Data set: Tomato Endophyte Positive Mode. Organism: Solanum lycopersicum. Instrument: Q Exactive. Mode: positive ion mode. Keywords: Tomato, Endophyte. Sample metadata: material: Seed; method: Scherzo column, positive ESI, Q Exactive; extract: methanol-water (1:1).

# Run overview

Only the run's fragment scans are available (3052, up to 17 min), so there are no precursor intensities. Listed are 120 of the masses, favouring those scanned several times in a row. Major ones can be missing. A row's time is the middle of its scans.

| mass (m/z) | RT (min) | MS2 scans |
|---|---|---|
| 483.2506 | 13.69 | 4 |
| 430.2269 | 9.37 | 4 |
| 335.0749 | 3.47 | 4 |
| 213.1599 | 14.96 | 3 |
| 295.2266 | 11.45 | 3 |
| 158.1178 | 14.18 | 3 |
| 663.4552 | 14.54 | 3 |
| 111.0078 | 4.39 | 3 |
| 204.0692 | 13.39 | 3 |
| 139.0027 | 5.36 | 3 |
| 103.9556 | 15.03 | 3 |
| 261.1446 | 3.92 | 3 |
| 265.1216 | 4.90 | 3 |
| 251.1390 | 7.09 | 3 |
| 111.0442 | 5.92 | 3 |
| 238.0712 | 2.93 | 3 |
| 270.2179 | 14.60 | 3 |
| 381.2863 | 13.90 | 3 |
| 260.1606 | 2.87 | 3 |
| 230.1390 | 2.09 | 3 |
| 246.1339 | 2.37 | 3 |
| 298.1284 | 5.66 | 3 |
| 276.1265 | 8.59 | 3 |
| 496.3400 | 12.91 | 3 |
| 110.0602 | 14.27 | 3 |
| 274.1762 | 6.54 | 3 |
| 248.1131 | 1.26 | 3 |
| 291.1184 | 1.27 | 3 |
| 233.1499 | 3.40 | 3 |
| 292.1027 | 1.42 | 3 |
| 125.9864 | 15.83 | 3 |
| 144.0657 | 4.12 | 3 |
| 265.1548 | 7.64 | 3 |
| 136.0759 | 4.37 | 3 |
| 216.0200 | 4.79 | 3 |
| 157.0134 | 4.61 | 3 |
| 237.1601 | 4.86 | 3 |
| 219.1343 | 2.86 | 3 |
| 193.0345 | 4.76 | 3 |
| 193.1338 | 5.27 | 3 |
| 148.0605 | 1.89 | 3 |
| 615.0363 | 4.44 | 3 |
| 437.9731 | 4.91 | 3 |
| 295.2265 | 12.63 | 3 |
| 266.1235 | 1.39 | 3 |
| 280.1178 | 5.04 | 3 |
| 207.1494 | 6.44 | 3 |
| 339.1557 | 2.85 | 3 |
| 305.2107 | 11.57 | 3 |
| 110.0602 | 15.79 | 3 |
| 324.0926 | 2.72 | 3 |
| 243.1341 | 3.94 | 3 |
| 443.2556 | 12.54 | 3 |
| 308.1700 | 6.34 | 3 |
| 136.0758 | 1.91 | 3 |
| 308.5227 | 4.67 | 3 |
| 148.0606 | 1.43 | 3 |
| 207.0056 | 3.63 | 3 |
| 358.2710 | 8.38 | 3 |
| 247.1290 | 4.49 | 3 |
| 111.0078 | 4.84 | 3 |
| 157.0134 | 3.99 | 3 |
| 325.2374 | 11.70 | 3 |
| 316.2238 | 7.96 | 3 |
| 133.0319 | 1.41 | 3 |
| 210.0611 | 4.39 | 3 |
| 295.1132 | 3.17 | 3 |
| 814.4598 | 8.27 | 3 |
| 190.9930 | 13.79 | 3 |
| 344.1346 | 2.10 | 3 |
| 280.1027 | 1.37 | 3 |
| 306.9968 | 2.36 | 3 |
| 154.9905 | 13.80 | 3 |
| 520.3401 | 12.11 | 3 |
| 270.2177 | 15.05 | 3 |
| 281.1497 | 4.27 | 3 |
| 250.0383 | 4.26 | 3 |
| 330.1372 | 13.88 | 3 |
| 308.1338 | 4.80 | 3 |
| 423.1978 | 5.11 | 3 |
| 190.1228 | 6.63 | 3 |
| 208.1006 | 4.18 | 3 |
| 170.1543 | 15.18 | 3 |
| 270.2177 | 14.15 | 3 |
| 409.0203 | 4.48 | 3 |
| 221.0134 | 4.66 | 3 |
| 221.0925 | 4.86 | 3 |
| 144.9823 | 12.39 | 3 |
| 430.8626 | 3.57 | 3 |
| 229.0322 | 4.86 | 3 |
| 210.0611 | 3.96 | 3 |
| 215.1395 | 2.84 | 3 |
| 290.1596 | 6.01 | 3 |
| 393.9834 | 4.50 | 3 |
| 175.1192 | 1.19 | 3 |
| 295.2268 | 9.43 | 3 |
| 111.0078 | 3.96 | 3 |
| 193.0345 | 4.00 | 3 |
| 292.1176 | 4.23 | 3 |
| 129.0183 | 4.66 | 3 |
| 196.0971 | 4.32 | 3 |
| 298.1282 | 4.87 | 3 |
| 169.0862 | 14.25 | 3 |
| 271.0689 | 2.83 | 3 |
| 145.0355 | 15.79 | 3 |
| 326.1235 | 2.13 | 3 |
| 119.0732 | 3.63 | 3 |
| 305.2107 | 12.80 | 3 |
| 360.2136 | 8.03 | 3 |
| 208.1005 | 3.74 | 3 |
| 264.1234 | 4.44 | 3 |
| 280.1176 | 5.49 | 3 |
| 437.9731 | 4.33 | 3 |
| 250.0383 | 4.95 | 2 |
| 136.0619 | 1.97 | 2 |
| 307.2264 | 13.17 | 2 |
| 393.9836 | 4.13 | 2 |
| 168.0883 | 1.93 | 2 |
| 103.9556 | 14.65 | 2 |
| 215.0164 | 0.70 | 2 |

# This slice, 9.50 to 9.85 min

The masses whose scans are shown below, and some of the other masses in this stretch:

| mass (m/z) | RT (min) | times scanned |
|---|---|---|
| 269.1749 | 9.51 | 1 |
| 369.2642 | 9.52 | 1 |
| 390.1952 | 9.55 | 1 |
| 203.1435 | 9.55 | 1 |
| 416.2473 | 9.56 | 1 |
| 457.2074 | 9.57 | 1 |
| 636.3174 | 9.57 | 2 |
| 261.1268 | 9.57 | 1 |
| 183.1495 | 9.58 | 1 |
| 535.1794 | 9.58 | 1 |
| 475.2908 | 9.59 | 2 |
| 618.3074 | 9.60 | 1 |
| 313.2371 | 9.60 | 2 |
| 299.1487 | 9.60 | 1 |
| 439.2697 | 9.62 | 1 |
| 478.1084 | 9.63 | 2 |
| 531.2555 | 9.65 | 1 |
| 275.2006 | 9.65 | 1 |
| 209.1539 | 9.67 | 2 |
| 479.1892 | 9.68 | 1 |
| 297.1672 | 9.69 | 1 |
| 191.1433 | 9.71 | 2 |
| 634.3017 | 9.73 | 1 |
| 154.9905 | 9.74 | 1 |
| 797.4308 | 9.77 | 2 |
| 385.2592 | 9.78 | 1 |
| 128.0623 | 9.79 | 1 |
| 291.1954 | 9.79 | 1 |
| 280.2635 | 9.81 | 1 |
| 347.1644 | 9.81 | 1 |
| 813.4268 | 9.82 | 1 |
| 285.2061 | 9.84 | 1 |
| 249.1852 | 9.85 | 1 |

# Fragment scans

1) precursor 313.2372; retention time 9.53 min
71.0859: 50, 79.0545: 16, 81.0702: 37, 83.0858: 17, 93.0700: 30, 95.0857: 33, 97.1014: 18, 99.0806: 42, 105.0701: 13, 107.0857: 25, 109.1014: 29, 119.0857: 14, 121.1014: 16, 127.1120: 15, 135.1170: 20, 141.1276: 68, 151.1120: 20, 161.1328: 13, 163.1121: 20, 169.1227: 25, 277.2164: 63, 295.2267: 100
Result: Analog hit: FA 18:2;O | [M+H]+ | delta +15.9949 | +O. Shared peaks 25, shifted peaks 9. Likely C18H32O4, observed as [M+H]+. The link is tentative.
Annotated peaks: m/z 71.0859 C5H11+; m/z 79.0545 C6H7+; m/z 81.0702 C6H9+; m/z 83.0858 C6H11+; m/z 93.0700 C7H9+; m/z 95.0857 C7H11+; m/z 97.1014 C7H13+; m/z 99.0806 C6H11O+; m/z 105.0701 C8H9+; m/z 107.0857 C8H11+; m/z 109.1014 C8H13+; m/z 119.0857 C9H11+; m/z 121.1014 C9H13+; m/z 127.1120 C8H15O+; m/z 135.1170 C10H15+; m/z 151.1120 C10H15O+; m/z 161.1328 C12H17+; m/z 163.1121 C11H15O+; m/z 169.1227 C10H17O2+; m/z 277.2164 C18H29O2+ (loss of 2 H2O); m/z 295.2267 C18H31O3+ (loss of H2O)

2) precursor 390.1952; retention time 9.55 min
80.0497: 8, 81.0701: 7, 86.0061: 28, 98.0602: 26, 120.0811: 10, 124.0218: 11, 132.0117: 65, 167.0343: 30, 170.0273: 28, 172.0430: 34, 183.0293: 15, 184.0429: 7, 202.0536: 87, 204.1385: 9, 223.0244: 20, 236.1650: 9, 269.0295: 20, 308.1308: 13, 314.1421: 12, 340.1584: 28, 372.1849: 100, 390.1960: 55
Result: C18H32NO6S+; most likely C18H31NO6S as [M+H]+. No structure assigned.
Annotated peaks: m/z 80.0497 C5H6N+; m/z 81.0701 C6H9+; m/z 86.0061 C3H4NS+; m/z 98.0602 C5H8NO+; m/z 120.0811 C8H10N+; m/z 124.0218 C6H6NS+; m/z 132.0117 C4H6NO2S+; m/z 167.0343 C8H7O4+; m/z 170.0273 C7H8NO2S+; m/z 172.0430 C7H10NO2S+; m/z 183.0293 C8H7O5+; m/z 184.0429 C8H10NO2S+; m/z 202.0536 C8H12NO3S+; m/z 204.1385 C13H18NO+; m/z 236.1650 C14H22NO2+; m/z 308.1308 C16H22NO3S+; m/z 314.1421 C15H24NO4S+ (loss of C3H8O2); m/z 340.1584 C17H26NO4S+; m/z 372.1849 C18H30NO5S+ (loss of H2O); m/z 390.1960 precursor

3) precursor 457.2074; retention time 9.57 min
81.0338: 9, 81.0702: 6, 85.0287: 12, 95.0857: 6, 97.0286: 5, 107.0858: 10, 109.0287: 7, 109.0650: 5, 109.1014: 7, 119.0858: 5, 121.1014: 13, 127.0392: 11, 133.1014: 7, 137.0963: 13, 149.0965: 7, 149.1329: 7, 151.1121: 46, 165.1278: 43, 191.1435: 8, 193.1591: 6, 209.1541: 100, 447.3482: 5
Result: C22H33O10+; most likely C22H32O10 as [M+H]+. No structure assigned. Class: Fatty Acyls.
Possible structures for C22H32O10 [M+H]+ (probability): CC1=CC(=O)CC(C)(C)C1C=CC(C)OC1OC(COC(=O)CC(=O)O)C(O)C(O)C1O (in silico) (15%); none of these (85%)
Annotated peaks: m/z 81.0338 C5H5O+; m/z 81.0702 C6H9+; m/z 85.0287 C4H5O2+; m/z 95.0857 C7H11+; m/z 97.0286 C5H5O2+; m/z 107.0858 C8H11+; m/z 109.0287 C6H5O2+; m/z 109.0650 C7H9O+; m/z 109.1014 C8H13+; m/z 119.0858 C9H11+; m/z 121.1014 C9H13+; m/z 127.0392 C6H7O3+; m/z 133.1014 C10H13+; m/z 137.0963 C9H13O+; m/z 149.0965 C10H13O+; m/z 149.1329 C11H17+; m/z 151.1121 C10H15O+; m/z 165.1278 C11H17O+; m/z 191.1435 C13H19O+; m/z 193.1591 C13H21O+; m/z 209.1541 C13H21O2+

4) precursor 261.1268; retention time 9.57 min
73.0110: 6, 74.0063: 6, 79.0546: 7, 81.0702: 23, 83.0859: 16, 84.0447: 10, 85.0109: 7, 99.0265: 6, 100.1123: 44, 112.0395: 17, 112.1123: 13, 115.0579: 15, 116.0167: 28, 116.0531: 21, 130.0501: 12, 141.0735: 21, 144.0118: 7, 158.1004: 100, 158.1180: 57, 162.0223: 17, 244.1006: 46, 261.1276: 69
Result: Tentatively 2-[(2-pentyl-1,3-thiazolidine-4-carbonyl)amino]acetic acid, CCCCCC1NC(C(=O)NCC(=O)O)CS1 or a related isomer (C11H20N2O3S, [M+H]+). Class: Carboxylic acids and derivatives.
Annotated peaks: m/z 73.0110 C3H5S+; m/z 74.0063 C2H4NS+; m/z 79.0546 C6H7+; m/z 81.0702 C6H9+; m/z 83.0859 C6H11+; m/z 84.0447 C4H6NO+; m/z 85.0109 C4H5S+; m/z 99.0265 C5H7S+; m/z 100.1123 C6H14N+; m/z 112.0395 C5H6NO2+; m/z 112.1123 C7H14N+; m/z 115.0579 C6H11S+; m/z 116.0167 C4H6NOS+; m/z 116.0531 C5H10NS+; m/z 130.0501 C5H8NO3+; m/z 141.0735 C8H13S+; m/z 144.0118 C5H6NO2S+; m/z 158.1004 C8H16NS+; m/z 158.1180 C8H16NO2+; m/z 162.0223 C5H8NO3S+ (loss of C6H13N); m/z 244.1006 C11H18NO3S+ (loss of NH3); m/z 261.1276 precursor

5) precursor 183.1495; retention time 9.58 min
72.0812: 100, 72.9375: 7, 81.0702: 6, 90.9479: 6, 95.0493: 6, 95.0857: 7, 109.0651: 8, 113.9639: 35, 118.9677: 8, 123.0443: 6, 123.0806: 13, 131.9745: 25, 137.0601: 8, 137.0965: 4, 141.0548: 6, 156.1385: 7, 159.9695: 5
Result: C10H19N2O+; most likely C10H18N2O as [M+H]+. No structure assigned.
Annotated peaks: m/z 72.0812 C4H10N+; m/z 81.0702 C6H9+; m/z 95.0493 C6H7O+ (loss of C4H12N2); m/z 95.0857 C7H11+ (loss of C3H8N2O); m/z 109.0651 C7H9O+ (loss of C3H10N2); m/z 123.0806 C8H11O+ (loss of C2H8N2); m/z 137.0965 C9H13O+ (loss of CH6N2); m/z 156.1385 C9H18NO+ (loss of HCN)

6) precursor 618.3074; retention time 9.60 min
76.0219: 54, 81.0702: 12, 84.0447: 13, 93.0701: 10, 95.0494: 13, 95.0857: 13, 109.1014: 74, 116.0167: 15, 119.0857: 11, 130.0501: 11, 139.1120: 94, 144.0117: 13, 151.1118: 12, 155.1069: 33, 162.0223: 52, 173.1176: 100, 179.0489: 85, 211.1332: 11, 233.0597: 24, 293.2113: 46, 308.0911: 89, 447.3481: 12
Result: C28H48N3O10S+; most likely C28H47N3O10S as [M+H]+. No structure assigned. Class: Carboxylic acids and derivatives.
Annotated peaks: m/z 76.0219 C2H6NS+; m/z 81.0702 C6H9+; m/z 84.0447 C4H6NO+; m/z 93.0701 C7H9+; m/z 95.0494 C6H7O+; m/z 95.0857 C7H11+; m/z 109.1014 C8H13+; m/z 116.0167 C4H6NOS+; m/z 119.0857 C9H11+; m/z 130.0501 C5H8NO3+; m/z 139.1120 C9H15O+; m/z 144.0117 C5H6NO2S+; m/z 151.1118 C10H15O+; m/z 155.1069 C9H15O2+; m/z 162.0223 C5H8NO3S+; m/z 173.1176 C9H17O3+; m/z 211.1332 C12H19O3+; m/z 293.2113 C18H29O3+; m/z 447.3481 C26H45N3O3+•

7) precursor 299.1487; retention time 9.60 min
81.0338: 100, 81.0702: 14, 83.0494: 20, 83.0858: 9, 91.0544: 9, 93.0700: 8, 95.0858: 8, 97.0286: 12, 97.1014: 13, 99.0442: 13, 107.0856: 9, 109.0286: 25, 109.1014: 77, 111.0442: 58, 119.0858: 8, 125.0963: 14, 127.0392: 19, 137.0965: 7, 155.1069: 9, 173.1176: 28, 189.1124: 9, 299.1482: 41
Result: Best ion formula, uncertain: C15H23O6+. A better scan would help confirm this.
Annotated peaks: m/z 81.0338 C5H5O+; m/z 81.0702 C6H9+; m/z 83.0494 C5H7O+; m/z 83.0858 C6H11+; m/z 91.0544 C7H7+; m/z 93.0700 C7H9+; m/z 95.0858 C7H11+; m/z 97.0286 C5H5O2+; m/z 97.1014 C7H13+; m/z 99.0442 C5H7O2+; m/z 107.0856 C8H11+; m/z 109.0286 C6H5O2+; m/z 109.1014 C8H13+; m/z 111.0442 C6H7O2+; m/z 119.0858 C9H11+; m/z 125.0963 C8H13O+; m/z 127.0392 C6H7O3+; m/z 137.0965 C9H13O+; m/z 155.1069 C9H15O2+; m/z 173.1176 C9H17O3+; m/z 189.1124 C9H17O4+; m/z 299.1482 precursor

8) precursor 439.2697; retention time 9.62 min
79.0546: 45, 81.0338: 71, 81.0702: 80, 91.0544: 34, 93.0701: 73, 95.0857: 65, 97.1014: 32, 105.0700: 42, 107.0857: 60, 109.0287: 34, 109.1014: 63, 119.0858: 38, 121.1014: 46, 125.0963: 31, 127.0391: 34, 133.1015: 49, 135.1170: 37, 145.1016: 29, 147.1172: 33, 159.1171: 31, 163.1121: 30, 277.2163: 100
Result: Composition C24H39O7+; not identified further.
Annotated peaks: m/z 79.0546 C6H7+; m/z 81.0338 C5H5O+; m/z 81.0702 C6H9+; m/z 91.0544 C7H7+; m/z 93.0701 C7H9+; m/z 95.0857 C7H11+; m/z 97.1014 C7H13+; m/z 105.0700 C8H9+; m/z 107.0857 C8H11+; m/z 109.0287 C6H5O2+; m/z 109.1014 C8H13+; m/z 119.0858 C9H11+; m/z 121.1014 C9H13+; m/z 125.0963 C8H13O+; m/z 127.0391 C6H7O3+; m/z 133.1015 C10H13+; m/z 135.1170 C10H15+; m/z 145.1016 C11H13+; m/z 147.1172 C11H15+; m/z 159.1171 C12H15+; m/z 163.1121 C11H15O+; m/z 277.2163 C18H29O2+

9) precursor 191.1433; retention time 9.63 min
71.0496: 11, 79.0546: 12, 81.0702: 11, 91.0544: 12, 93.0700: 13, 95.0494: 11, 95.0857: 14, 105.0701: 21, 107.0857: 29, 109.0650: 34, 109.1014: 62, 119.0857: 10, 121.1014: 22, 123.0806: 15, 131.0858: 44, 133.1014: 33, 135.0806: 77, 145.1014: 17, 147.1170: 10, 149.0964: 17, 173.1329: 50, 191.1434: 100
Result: Composition C13H19O+; not identified further.
Annotated peaks: m/z 71.0496 C4H7O+; m/z 79.0546 C6H7+; m/z 81.0702 C6H9+; m/z 91.0544 C7H7+; m/z 93.0700 C7H9+ (loss of C6H10O); m/z 95.0494 C6H7O+ (loss of C7H12); m/z 95.0857 C7H11+ (loss of C6H8O); m/z 105.0701 C8H9+ (loss of C5H10O); m/z 107.0857 C8H11+ (loss of C5H8O); m/z 109.0650 C7H9O+ (loss of C6H10); m/z 109.1014 C8H13+ (loss of C5H6O); m/z 119.0857 C9H11+ (loss of C4H8O); m/z 121.1014 C9H13+ (loss of C4H6O); m/z 123.0806 C8H11O+ (loss of C5H8); m/z 131.0858 C10H11+ (loss of C3H8O); m/z 133.1014 C10H13+ (loss of C3H6O); m/z 135.0806 C9H11O+ (loss of C4H8); m/z 145.1014 C11H13+ (loss of C2H6O); m/z 147.1170 C11H15+ (loss of C2H4O); m/z 149.0964 C10H13O+ (loss of C3H6); m/z 173.1329 C13H17+ (loss of H2O); m/z 191.1434 precursor

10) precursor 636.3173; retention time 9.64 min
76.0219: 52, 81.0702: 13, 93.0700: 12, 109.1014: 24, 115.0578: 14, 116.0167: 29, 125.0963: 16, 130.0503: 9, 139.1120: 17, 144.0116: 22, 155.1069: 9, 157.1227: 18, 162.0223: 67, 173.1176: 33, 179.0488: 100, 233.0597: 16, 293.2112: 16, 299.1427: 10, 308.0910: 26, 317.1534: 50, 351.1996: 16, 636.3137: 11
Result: C28H50N3O11S+; most likely C28H49N3O11S as [M+H]+. No structure assigned. Class: Carboxylic acids and derivatives.
Annotated peaks: m/z 76.0219 C2H6NS+; m/z 81.0702 C6H9+; m/z 93.0700 C7H9+; m/z 109.1014 C8H13+; m/z 115.0578 C6H11S+; m/z 116.0167 C4H6NOS+; m/z 125.0963 C8H13O+; m/z 130.0503 C5H8NO3+; m/z 139.1120 C9H15O+; m/z 144.0116 C5H6NO2S+; m/z 155.1069 C9H15O2+; m/z 157.1227 C9H17O2+; m/z 162.0223 C5H8NO3S+; m/z 173.1176 C9H17O3+; m/z 293.2112 C18H29O3+; m/z 351.1996 C20H31O3S+; m/z 636.3137 precursor

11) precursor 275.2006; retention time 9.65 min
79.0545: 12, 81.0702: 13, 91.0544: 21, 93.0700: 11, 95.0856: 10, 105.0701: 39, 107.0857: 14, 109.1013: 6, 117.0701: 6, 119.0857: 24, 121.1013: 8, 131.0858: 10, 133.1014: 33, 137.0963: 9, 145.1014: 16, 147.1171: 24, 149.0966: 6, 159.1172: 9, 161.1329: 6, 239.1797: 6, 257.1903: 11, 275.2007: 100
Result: Composition C18H27O2+; not identified further. Class: Fatty Acyls.
Annotated peaks: m/z 79.0545 C6H7+; m/z 81.0702 C6H9+; m/z 91.0544 C7H7+; m/z 93.0700 C7H9+; m/z 95.0856 C7H11+; m/z 105.0701 C8H9+; m/z 107.0857 C8H11+; m/z 109.1013 C8H13+; m/z 117.0701 C9H9+; m/z 119.0857 C9H11+; m/z 121.1013 C9H13+; m/z 131.0858 C10H11+; m/z 133.1014 C10H13+; m/z 137.0963 C9H13O+; m/z 145.1014 C11H13+; m/z 147.1171 C11H15+; m/z 149.0966 C10H13O+; m/z 159.1172 C12H15+; m/z 161.1329 C12H17+; m/z 239.1797 C18H23+ (loss of 2 H2O); m/z 257.1903 C18H25O+ (loss of H2O); m/z 275.2007 precursor

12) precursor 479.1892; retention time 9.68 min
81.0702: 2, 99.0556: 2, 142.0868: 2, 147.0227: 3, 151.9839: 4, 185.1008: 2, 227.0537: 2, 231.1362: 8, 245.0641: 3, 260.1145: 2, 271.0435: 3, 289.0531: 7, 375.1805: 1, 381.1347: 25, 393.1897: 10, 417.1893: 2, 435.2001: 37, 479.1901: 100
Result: C22H32NaO10+; most likely C22H32O10 as [M+Na]+. No structure assigned.
Possible structures for C22H32O10 [M+Na]+ (probability): CC1=CC(=O)CC(C)(C)C1C=CC(C)OC1OC(COC(=O)CC(=O)O)C(O)C(O)C1O (in silico) (12%); CC(=O)C=CC1=C(C)CC(OC2OC(COC(=O)CC(=O)O)C(O)C(O)C2O)CC1(C)C (in silico) (3%); none of these (85%)
Annotated peaks: m/z 81.0702 C6H9+; m/z 227.0537 C8H12NaO6+; m/z 231.1362 C13H20NaO2+; m/z 245.0641 C8H14NaO7+; m/z 271.0435 C9H12NaO8+; m/z 289.0531 C9H14NaO9+; m/z 375.1805 C21H27O6+; m/z 393.1897 C19H30NaO7+ (loss of C3H2O3); m/z 417.1893 C21H30NaO7+ (loss of CH2O3); m/z 435.2001 C21H32NaO8+ (loss of CO2); m/z 479.1901 precursor

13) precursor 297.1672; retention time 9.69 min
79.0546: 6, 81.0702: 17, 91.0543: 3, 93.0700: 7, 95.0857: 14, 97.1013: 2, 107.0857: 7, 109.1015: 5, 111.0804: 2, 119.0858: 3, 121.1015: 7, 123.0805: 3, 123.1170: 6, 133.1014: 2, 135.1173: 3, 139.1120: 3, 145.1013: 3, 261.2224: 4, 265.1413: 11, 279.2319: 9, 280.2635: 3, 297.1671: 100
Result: Best ion formula, uncertain: C14H26NaO5+. This ion alone may not settle the call.
Annotated peaks: m/z 79.0546 C6H7+; m/z 81.0702 C6H9+; m/z 91.0543 C7H7+; m/z 93.0700 C7H9+; m/z 95.0857 C7H11+; m/z 97.1013 C7H13+; m/z 107.0857 C8H11+; m/z 109.1015 C8H13+; m/z 111.0804 C7H11O+; m/z 119.0858 C9H11+; m/z 121.1015 C9H13+; m/z 123.0805 C8H11O+; m/z 123.1170 C9H15+; m/z 133.1014 C10H13+; m/z 135.1173 C10H15+; m/z 139.1120 C9H15O+; m/z 145.1013 C11H13+; m/z 265.1413 C13H22NaO4+ (loss of CH4O); m/z 297.1671 precursor

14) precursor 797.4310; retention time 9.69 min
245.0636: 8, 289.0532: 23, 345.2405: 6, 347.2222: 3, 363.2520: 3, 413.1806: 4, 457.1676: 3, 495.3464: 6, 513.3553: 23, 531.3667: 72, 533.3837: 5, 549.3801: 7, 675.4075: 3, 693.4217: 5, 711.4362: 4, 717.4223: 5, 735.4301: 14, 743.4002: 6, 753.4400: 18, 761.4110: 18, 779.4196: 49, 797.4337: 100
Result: Losses from the precursor: H2O to 779.4196, 2 H2O to 761.4110, CO2 to 753.4400.

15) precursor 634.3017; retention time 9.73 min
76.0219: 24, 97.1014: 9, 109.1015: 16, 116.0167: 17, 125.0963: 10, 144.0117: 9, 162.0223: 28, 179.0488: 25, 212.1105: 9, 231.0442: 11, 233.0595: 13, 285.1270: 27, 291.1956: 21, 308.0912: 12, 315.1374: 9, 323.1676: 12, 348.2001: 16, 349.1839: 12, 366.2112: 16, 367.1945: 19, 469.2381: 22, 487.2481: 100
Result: C28H48N3O11S+; most likely C28H47N3O11S as [M+H]+. No structure assigned. Class: Carboxylic acids and derivatives.
Annotated peaks: m/z 76.0219 C2H6NS+; m/z 97.1014 C7H13+; m/z 109.1015 C8H13+; m/z 116.0167 C4H6NOS+; m/z 125.0963 C8H13O+; m/z 144.0117 C5H6NO2S+; m/z 162.0223 C5H8NO3S+; m/z 212.1105 C11H18NOS+; m/z 291.1956 C18H27O3+; m/z 323.1676 C18H27O3S+; m/z 348.2001 C20H30NO2S+; m/z 349.1839 C20H29O3S+; m/z 367.1945 C20H31O4S+; m/z 487.2481 C23H39N2O7S+

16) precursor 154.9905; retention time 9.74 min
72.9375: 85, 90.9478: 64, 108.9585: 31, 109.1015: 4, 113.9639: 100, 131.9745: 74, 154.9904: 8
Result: Reads as inorganic or metal-containing ion.

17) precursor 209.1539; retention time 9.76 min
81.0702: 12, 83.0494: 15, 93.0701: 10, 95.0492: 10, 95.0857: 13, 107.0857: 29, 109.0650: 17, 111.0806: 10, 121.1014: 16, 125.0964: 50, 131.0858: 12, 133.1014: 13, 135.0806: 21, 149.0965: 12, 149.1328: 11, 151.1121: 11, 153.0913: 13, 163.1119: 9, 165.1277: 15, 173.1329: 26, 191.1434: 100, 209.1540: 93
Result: Composition C13H21O2+; not identified further.
Annotated peaks: m/z 81.0702 C6H9+; m/z 83.0494 C5H7O+; m/z 93.0701 C7H9+; m/z 95.0492 C6H7O+; m/z 95.0857 C7H11+; m/z 107.0857 C8H11+; m/z 109.0650 C7H9O+; m/z 111.0806 C7H11O+ (loss of C6H10O); m/z 121.1014 C9H13+ (loss of C4H8O2); m/z 125.0964 C8H13O+ (loss of C5H8O); m/z 131.0858 C10H11+; m/z 133.1014 C10H13+ (loss of C3H8O2); m/z 135.0806 C9H11O+ (loss of C4H10O); m/z 149.0965 C10H13O+ (loss of C3H8O); m/z 149.1328 C11H17+ (loss of C2H4O2); m/z 151.1121 C10H15O+ (loss of C3H6O); m/z 153.0913 C9H13O2+ (loss of C4H8); m/z 163.1119 C11H15O+ (loss of C2H6O); m/z 165.1277 C11H17O+ (loss of C2H4O); m/z 173.1329 C13H17+ (loss of 2 H2O); m/z 191.1434 C13H19O+ (loss of H2O); m/z 209.1540 precursor

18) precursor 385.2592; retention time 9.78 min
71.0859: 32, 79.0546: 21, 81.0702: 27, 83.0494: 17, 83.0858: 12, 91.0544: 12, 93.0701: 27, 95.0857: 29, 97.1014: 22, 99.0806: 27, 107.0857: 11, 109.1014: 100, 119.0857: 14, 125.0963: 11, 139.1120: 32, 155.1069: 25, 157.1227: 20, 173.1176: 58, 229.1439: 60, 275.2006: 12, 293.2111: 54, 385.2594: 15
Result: Tentatively the lipid MG 18:3;O2 (C21H36O6, [M+H]+).
Annotated peaks: m/z 71.0859 C5H11+; m/z 79.0546 C6H7+; m/z 81.0702 C6H9+; m/z 83.0494 C5H7O+; m/z 83.0858 C6H11+; m/z 91.0544 C7H7+; m/z 93.0701 C7H9+; m/z 95.0857 C7H11+; m/z 97.1014 C7H13+; m/z 99.0806 C6H11O+; m/z 107.0857 C8H11+; m/z 109.1014 C8H13+; m/z 119.0857 C9H11+; m/z 125.0963 C8H13O+; m/z 139.1120 C9H15O+; m/z 155.1069 C9H15O2+; m/z 157.1227 C9H17O2+; m/z 173.1176 C9H17O3+; m/z 229.1439 C12H21O4+; m/z 275.2006 C18H27O2+; m/z 293.2111 C18H29O3+ (loss of C3H8O3); m/z 385.2594 precursor

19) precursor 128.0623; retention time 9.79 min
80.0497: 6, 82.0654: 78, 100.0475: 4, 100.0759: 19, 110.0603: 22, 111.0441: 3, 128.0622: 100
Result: No annotation.

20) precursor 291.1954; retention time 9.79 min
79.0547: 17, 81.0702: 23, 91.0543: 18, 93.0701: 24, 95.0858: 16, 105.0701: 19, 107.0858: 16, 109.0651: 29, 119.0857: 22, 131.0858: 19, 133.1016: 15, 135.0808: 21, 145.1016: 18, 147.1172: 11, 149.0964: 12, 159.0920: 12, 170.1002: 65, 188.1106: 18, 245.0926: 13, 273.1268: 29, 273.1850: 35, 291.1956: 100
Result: Composition C18H27O3+; not identified further.
Annotated peaks: m/z 79.0547 C6H7+; m/z 81.0702 C6H9+; m/z 91.0543 C7H7+; m/z 93.0701 C7H9+; m/z 95.0858 C7H11+; m/z 105.0701 C8H9+; m/z 107.0858 C8H11+; m/z 109.0651 C7H9O+; m/z 119.0857 C9H11+; m/z 131.0858 C10H11+; m/z 133.1016 C10H13+; m/z 135.0808 C9H11O+; m/z 145.1016 C11H13+; m/z 147.1172 C11H15+; m/z 149.0964 C10H13O+; m/z 273.1850 C18H25O2+ (loss of H2O); m/z 291.1956 precursor

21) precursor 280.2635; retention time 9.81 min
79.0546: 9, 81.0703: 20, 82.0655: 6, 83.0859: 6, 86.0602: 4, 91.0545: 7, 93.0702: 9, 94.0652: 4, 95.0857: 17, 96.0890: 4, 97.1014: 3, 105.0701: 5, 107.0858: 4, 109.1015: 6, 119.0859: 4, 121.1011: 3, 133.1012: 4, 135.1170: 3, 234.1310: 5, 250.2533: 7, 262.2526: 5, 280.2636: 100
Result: Tentatively the lipid SPB 18:2;O2 (C18H35NO2, [M+H-H2O]+).
Annotated peaks: m/z 79.0546 C6H7+; m/z 81.0703 C6H9+; m/z 82.0655 C5H8N+; m/z 83.0859 C6H11+; m/z 86.0602 C4H8NO+; m/z 91.0545 C7H7+; m/z 93.0702 C7H9+; m/z 94.0652 C6H8N+; m/z 95.0857 C7H11+; m/z 97.1014 C7H13+; m/z 105.0701 C8H9+; m/z 107.0858 C8H11+; m/z 109.1015 C8H13+; m/z 119.0859 C9H11+; m/z 121.1011 C9H13+; m/z 133.1012 C10H13+; m/z 135.1170 C10H15+; m/z 250.2533 C17H32N+ (loss of CH2O); m/z 262.2526 C18H32N+ (loss of H2O); m/z 280.2636 precursor

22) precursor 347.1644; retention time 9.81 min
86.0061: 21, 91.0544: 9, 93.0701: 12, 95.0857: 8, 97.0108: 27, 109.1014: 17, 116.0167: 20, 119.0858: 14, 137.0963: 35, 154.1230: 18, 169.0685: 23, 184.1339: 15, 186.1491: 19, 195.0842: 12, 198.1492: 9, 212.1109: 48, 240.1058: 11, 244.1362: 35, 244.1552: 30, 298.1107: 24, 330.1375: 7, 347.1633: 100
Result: Losses from the precursor: NH3 to 330.1375. Tentative formulas, best first: C15H27N2O5S+, score 0.61. The first would be C15H26N2O5S as [M+H]+. Assuming C15H27N2O5S+: peaks explained: 330.1375 C15H24NO5S+, 298.1107 C14H20NO4S+, 244.1552 C12H22NO4+, 244.1362 C12H22NO2S+, 240.1058 C12H18NO2S+, 212.1109 C11H18NOS+, 198.1492 C11H20NO2+, 195.0842 C11H15OS+, 186.1491 C10H20NO2+, 184.1339 C10H18NO2+, 169.0685 C9H13OS+, 154.1230 C9H16NO+, 137.0963 C9H13O+, 119.0858 C9H11+, 116.0167 C4H6NOS+, 109.1014 C8H13+, 97.0108 C5H5S+, 95.0857 C7H11+, 93.0701 C7H9+, 91.0544 C7H7+, 86.0061 C3H4NS+.

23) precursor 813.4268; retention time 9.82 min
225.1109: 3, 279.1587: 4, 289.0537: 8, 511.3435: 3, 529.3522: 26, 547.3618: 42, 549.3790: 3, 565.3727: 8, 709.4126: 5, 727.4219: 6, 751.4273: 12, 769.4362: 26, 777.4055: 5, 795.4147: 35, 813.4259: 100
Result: Losses from the precursor: H2O to 795.4147, 2 H2O to 777.4055, CO2 to 769.4362.

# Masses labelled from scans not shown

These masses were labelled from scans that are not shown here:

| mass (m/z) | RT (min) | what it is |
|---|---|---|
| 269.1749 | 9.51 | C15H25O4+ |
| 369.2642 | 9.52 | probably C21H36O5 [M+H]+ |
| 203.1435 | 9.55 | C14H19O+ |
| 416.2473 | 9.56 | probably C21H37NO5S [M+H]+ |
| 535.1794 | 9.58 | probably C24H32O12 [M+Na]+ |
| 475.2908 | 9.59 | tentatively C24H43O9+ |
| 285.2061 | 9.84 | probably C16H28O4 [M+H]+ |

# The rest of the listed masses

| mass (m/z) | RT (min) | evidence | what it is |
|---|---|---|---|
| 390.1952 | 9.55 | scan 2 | probably C18H31NO6S [M+H]+ |
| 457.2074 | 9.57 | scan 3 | probably C22H32O10 [M+H]+ |
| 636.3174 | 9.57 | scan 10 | probably C28H49N3O11S [M+H]+ |
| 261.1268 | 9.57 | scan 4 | tentatively 2-[(2-pentyl-1,3-thiazolidine-4-carbonyl)amino]acetic acid or an isomer, C11H20N2O3S [M+H]+ |
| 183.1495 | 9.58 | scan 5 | probably C10H18N2O [M+H]+ |
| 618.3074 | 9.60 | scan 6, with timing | probably [M+H-H2O]+ of the molecule that gives 636.3174 (C28H49N3O11S) |
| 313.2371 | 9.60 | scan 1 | probably C18H32O4 [M+H]+ |
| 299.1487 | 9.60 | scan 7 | tentatively C15H23O6+ |
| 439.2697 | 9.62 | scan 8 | C24H39O7+ |
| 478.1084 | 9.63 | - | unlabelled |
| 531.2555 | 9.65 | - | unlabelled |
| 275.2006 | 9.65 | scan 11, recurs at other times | C18H27O2+ (perhaps background, or a peak's tail) |
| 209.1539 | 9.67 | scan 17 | C13H21O2+ |
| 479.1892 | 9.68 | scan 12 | probably C22H32O10 [M+Na]+ |
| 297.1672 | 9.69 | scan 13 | tentatively C14H26NaO5+ |
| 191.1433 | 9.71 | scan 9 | C13H19O+ |
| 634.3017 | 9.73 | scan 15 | probably C28H47N3O11S [M+H]+ |
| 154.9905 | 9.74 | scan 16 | probably an inorganic or metal-containing ion |
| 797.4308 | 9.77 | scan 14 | unlabelled |
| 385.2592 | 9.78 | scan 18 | tentatively MG 18:3;O2, C21H36O6 [M+H]+ |
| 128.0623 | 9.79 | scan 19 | unlabelled |
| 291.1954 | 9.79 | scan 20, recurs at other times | C18H27O3+ (perhaps background, or a peak's tail) |
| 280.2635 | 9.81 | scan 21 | tentatively SPB 18:2;O2, C18H35NO2 [M+H-H2O]+ |
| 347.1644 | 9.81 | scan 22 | unlabelled |
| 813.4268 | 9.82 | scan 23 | unlabelled |
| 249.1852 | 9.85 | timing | probably [M+H-2H2O]+ of the molecule that gives 285.2061 (C16H28O4) |

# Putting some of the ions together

- At 9.57 min, 2 masses probably come from one molecule, C28H49N3O11S: 636.3174 [M+H]+ and 618.3074 [M+H-H2O]+.
- At 9.84 min, 2 masses probably come from one molecule, C16H28O4: 285.2061 [M+H]+ and 249.1852 [M+H-2H2O]+.